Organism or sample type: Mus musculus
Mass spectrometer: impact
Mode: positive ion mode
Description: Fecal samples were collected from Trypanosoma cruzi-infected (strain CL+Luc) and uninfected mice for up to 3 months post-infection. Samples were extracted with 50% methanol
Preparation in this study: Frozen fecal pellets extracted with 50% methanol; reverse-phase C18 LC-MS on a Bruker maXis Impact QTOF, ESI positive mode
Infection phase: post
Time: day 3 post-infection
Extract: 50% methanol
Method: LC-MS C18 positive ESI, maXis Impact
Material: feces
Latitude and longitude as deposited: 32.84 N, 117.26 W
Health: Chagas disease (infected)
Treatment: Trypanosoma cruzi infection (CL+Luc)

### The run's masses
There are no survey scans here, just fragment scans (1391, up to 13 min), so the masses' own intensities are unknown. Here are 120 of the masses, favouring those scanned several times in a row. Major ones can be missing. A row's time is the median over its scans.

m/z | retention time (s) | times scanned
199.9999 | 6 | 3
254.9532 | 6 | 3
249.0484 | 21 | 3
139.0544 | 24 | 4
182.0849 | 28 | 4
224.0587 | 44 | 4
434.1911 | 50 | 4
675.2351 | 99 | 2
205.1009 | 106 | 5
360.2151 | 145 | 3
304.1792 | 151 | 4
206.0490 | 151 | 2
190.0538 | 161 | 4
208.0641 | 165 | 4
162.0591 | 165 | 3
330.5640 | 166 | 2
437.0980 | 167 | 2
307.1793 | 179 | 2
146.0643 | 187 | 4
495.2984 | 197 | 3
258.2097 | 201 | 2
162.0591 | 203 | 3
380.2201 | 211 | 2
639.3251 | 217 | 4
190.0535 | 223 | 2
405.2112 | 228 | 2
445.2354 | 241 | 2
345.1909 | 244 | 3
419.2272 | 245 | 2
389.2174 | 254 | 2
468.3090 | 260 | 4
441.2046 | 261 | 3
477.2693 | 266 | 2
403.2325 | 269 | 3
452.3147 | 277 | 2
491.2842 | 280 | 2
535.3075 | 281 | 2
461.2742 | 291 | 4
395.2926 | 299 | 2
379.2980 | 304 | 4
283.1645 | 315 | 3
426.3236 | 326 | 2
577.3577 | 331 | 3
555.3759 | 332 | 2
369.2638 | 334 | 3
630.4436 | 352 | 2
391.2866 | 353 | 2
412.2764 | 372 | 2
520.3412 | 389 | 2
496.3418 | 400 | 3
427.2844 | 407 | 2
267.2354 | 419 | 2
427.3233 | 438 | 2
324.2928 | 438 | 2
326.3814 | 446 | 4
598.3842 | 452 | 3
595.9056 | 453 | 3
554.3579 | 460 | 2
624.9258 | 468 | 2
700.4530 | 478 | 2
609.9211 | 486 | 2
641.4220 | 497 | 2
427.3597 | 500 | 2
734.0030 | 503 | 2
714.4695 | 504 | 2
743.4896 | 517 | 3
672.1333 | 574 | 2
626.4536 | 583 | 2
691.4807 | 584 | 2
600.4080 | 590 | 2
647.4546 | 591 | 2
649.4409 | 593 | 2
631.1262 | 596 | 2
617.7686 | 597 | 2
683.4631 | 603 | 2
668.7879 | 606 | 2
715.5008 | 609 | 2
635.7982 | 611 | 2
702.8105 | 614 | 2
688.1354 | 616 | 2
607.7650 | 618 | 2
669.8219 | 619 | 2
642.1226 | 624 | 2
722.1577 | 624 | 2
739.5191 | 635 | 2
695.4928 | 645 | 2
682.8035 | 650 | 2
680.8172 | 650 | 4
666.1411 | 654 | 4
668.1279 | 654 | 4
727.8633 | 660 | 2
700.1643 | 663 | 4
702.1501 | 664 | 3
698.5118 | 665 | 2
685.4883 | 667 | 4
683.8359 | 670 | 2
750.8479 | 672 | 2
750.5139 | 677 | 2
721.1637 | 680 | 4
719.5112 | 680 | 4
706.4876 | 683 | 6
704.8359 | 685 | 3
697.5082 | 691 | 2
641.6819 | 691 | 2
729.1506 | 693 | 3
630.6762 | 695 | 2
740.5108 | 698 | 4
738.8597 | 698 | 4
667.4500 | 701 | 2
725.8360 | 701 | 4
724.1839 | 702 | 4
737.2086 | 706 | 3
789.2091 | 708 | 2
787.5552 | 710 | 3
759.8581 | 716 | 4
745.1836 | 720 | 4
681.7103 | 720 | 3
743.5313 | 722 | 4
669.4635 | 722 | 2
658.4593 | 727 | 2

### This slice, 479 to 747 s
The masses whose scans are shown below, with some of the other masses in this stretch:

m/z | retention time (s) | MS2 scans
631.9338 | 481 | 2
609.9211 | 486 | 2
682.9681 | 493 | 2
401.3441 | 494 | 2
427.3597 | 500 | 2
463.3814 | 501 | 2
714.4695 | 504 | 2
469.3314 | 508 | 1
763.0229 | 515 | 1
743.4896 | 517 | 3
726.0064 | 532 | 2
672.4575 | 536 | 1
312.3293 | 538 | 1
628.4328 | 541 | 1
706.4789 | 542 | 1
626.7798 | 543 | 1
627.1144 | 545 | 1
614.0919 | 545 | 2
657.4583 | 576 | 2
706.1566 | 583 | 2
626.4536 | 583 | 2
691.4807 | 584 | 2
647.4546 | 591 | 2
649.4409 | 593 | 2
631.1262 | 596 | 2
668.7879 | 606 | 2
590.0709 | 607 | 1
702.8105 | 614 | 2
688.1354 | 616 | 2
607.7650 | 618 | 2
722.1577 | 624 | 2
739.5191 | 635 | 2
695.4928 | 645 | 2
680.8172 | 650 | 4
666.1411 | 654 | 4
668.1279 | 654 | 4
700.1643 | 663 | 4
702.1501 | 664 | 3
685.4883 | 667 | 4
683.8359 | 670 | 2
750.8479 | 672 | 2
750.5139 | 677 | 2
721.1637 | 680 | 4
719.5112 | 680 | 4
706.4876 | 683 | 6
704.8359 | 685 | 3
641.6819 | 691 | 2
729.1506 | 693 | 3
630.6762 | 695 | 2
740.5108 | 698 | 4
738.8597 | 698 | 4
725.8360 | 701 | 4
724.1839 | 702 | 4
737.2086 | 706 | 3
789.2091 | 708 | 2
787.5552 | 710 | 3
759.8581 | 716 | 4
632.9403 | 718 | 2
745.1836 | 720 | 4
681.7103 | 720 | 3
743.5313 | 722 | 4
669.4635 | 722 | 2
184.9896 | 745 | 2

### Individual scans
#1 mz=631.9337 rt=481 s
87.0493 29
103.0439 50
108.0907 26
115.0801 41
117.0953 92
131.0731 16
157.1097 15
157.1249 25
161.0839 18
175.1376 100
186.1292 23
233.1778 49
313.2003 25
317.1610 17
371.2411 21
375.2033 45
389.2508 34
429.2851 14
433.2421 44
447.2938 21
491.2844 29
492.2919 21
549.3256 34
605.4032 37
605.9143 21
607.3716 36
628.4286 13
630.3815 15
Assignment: No annotation.

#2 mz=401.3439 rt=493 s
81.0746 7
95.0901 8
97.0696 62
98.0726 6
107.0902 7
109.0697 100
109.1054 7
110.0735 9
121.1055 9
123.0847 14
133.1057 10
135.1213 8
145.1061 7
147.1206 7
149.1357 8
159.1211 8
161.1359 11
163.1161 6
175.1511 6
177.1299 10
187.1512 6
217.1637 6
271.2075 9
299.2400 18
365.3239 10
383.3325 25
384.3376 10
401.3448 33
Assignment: Fragments: 365.3239 C27H41+, 299.2400 C21H31O+, 271.2075 C19H27O+, 187.1512 C14H19+, 177.1299 C12H17O+. Likely formula C27H44O2 ([M+H]+, ion C27H45O2+). Some main peaks are unassigned, so the spectrum may be mixed.

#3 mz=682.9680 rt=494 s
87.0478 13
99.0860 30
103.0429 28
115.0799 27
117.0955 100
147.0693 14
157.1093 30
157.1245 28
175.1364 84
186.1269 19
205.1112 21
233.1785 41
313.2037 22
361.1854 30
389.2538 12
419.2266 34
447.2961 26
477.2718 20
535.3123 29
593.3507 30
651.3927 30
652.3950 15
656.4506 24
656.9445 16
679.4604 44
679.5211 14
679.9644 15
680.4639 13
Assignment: Unassigned.

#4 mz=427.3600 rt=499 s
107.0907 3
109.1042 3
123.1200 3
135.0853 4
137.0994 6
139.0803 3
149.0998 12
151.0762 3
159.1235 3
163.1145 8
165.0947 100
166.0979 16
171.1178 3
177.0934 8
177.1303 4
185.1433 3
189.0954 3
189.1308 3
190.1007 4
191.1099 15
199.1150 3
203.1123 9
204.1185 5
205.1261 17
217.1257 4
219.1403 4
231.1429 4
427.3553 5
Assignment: The ion is C29H47O2+. This scan alone may not settle the call. Some main peaks are unassigned, so the spectrum may be mixed.

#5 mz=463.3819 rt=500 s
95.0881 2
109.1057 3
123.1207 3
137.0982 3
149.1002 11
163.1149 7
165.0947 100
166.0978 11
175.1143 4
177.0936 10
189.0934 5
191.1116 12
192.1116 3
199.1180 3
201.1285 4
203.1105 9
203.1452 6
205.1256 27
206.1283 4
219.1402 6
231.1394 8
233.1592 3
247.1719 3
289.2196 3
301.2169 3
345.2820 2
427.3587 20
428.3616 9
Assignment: Best ion formula, uncertain: C29H51O4+. Another ion of the same compound would help confirm this. Some main peaks are unassigned, so the spectrum may be mixed.

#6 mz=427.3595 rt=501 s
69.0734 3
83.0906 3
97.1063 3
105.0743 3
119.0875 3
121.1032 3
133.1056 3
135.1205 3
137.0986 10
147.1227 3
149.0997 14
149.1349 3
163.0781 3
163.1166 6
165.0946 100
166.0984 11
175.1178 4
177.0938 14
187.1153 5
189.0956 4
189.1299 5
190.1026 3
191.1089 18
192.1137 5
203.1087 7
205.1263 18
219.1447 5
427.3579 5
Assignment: The ion is C29H47O2+. This scan alone may not settle the call. Some main peaks are unassigned, so the spectrum may be mixed.

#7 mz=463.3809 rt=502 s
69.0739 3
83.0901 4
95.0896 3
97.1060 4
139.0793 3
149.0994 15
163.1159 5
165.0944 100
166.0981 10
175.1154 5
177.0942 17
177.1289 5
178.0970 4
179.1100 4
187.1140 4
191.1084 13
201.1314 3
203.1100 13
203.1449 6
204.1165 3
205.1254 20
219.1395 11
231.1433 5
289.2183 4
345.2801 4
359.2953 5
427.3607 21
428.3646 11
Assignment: Best ion formula, uncertain: C29H51O4+. Another ion of the same compound would help confirm this. Some main peaks are unassigned, so the spectrum may be mixed.

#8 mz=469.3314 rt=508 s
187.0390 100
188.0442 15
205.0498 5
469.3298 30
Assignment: Best ion formula, uncertain: C28H46NaO4+. Another ion of the same compound would help confirm this.

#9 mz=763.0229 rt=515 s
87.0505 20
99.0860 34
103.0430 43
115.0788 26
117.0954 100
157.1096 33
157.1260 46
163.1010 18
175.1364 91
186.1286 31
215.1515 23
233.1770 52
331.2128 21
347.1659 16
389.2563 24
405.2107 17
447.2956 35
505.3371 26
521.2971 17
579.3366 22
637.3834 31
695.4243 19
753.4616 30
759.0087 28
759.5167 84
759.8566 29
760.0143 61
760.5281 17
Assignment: No confident match or formula.

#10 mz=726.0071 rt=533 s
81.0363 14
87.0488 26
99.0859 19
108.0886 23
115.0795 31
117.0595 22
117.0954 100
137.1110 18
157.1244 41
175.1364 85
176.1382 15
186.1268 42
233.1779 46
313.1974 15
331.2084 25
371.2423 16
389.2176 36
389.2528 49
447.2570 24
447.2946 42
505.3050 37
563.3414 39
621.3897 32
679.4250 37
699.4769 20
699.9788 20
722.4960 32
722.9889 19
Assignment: No confident match or formula.

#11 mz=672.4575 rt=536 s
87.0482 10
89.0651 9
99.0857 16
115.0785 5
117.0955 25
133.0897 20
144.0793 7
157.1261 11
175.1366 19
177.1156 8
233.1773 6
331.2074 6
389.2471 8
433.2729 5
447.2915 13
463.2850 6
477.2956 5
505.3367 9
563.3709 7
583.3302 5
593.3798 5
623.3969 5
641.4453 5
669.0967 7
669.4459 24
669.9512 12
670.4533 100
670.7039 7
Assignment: Best ion formula, uncertain: C32H66NO13+. This spectrum alone may not be enough to confirm it. Some main peaks are unassigned, so the spectrum may be mixed.

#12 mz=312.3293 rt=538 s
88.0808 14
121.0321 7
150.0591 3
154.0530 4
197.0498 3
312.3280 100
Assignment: The ion is C20H42NO+. This scan alone may not settle the call.

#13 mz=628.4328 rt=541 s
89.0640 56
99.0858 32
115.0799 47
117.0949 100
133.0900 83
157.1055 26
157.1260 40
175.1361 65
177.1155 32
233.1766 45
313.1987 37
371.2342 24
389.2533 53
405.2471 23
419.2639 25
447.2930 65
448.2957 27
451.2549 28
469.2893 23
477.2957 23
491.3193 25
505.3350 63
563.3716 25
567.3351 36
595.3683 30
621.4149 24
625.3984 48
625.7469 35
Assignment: Likely siloxane background ion. This scan alone may not settle the call.

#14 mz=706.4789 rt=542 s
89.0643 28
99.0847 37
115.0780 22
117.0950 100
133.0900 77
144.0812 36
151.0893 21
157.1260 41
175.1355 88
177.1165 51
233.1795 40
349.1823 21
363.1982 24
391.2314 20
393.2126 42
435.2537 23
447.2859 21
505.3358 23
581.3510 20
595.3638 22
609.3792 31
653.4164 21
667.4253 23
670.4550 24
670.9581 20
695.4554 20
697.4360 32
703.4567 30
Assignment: Best ion formula, uncertain: C36H68NO12+. This spectrum alone may not be enough to confirm it.

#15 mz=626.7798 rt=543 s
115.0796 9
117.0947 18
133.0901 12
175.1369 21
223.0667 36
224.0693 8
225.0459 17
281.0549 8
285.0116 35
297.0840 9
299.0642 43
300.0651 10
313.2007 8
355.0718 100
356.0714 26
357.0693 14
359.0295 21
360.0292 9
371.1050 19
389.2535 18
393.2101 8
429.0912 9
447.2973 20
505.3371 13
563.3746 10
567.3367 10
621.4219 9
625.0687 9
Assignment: Likely siloxane background ion.

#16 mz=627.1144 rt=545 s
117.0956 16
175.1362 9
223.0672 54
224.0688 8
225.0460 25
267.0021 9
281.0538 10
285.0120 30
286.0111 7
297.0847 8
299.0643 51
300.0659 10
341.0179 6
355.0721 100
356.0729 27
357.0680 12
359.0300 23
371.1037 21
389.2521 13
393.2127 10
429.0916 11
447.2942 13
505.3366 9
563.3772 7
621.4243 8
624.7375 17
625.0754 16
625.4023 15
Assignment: Likely siloxane background ion.

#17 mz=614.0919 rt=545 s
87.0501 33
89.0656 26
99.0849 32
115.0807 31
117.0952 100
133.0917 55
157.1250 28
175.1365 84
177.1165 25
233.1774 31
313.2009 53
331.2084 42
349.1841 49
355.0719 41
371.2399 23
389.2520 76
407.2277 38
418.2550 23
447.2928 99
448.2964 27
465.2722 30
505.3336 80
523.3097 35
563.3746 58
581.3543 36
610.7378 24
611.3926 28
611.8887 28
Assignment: Unknown.

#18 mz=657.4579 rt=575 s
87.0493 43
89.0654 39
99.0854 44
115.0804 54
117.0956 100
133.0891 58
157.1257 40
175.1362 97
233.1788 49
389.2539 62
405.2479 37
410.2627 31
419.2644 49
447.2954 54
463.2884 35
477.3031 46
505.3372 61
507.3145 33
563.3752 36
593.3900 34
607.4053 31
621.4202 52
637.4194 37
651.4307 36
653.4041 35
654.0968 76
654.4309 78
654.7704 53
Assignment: Best ion formula, uncertain: C34H66NaO10+. This spectrum alone may not be enough to confirm it. Some main peaks are unassigned, so the spectrum may be mixed.

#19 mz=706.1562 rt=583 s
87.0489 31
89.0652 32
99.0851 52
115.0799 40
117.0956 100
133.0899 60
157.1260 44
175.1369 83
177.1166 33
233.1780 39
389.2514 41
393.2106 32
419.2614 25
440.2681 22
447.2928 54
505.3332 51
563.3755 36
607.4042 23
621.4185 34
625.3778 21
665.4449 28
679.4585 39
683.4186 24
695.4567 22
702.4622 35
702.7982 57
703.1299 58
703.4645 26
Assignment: Not annotated.

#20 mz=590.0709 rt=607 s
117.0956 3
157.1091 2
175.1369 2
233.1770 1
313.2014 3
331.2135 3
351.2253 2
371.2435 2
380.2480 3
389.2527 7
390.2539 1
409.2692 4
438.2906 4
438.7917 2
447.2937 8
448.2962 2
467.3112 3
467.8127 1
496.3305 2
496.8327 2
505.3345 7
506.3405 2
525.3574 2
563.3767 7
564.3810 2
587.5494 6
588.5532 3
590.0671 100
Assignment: Likely inorganic or metal-containing ion. This scan alone may not settle the call.

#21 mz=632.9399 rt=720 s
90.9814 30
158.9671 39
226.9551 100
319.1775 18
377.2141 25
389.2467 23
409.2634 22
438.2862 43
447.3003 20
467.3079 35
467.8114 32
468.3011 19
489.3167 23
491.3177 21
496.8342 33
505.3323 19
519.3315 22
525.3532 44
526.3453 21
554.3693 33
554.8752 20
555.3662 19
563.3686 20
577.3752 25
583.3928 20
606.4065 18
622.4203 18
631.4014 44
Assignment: Likely inorganic or metal-containing ion. This scan alone may not settle the call.

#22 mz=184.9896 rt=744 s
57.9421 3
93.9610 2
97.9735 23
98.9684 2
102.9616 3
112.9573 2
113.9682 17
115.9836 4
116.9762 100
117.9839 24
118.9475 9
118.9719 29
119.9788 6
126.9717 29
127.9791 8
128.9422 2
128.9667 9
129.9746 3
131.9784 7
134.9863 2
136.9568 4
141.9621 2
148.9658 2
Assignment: Likely inorganic or metal-containing ion.

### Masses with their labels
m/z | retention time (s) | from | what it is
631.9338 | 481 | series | probably an ethoxylated polymer, in a series with steps of C2H4O
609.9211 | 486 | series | probably an ethoxylated polymer, in a series with steps of C2H4O
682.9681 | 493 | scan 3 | unknown
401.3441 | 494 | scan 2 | probably C27H44O2 [M+H]+ (the spectrum may be mixed)
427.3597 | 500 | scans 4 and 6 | probably C29H47O2+ (the spectrum may be mixed)
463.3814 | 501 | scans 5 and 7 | tentatively C29H51O4+ (the spectrum may be mixed)
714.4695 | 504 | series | probably an ethoxylated polymer, in a series with steps of C2H4O
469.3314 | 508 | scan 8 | tentatively C28H46NaO4+
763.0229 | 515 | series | probably an ethoxylated polymer, in a series with steps of C2H4O
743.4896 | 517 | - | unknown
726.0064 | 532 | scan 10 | unknown
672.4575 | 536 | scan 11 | tentatively C32H66NO13+ (the spectrum may be mixed)
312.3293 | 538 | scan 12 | probably C20H42NO+
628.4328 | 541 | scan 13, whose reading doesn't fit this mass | unknown
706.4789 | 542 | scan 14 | tentatively C36H68NO12+
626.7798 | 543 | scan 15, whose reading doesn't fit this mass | unknown
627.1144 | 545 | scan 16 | probably a siloxane background ion
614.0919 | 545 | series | probably an ethoxylated polymer, in a series with steps of C2H4O
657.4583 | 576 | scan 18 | tentatively C34H66NaO10+ (the spectrum may be mixed), in a PEG-type series, so probably a contaminant
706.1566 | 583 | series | probably an ethoxylated polymer, in a series with steps of C2H4O
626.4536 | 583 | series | probably an ethoxylated polymer, in a series with steps of C2H4O
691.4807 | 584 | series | probably an ethoxylated polymer, in a series with steps of C2H4O
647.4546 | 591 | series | probably an ethoxylated polymer, in a series with steps of C2H4O
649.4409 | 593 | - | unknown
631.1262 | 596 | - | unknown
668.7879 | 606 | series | probably an ethoxylated polymer, in a series with steps of C2H4O
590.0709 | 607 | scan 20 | probably an inorganic or metal-containing ion
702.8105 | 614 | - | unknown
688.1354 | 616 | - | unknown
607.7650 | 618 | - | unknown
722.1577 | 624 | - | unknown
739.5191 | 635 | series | probably an ethoxylated polymer, in a series with steps of C2H4O
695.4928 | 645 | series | probably an ethoxylated polymer, in a series with steps of C2H4O
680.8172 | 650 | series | probably an ethoxylated polymer, in a series with steps of C2H4O
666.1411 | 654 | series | probably an ethoxylated polymer, in a series with steps of C2H4O
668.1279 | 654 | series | probably an ethoxylated polymer, in a series with steps of C2H4O
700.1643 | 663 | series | probably an ethoxylated polymer, in a series with steps of C2H4O
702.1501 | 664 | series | probably an ethoxylated polymer, in a series with steps of C2H4O
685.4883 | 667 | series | probably an ethoxylated polymer, in a series with steps of C2H4O
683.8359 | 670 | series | probably an ethoxylated polymer, in a series with steps of C2H4O
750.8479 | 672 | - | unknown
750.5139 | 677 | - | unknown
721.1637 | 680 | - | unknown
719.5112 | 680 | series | probably an ethoxylated polymer, in a series with steps of C2H4O
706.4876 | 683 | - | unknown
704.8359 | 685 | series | probably an ethoxylated polymer, in a series with steps of C2H4O
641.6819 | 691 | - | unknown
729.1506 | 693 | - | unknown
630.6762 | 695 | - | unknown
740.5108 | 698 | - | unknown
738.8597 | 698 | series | probably an ethoxylated polymer, in a series with steps of C2H4O
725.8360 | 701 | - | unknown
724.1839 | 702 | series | probably an ethoxylated polymer, in a series with steps of C2H4O
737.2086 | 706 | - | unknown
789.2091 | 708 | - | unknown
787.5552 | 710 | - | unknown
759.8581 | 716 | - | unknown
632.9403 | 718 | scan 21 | probably an inorganic or metal-containing ion
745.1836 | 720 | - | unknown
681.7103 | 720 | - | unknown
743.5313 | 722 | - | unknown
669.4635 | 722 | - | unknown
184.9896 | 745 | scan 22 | probably an inorganic or metal-containing ion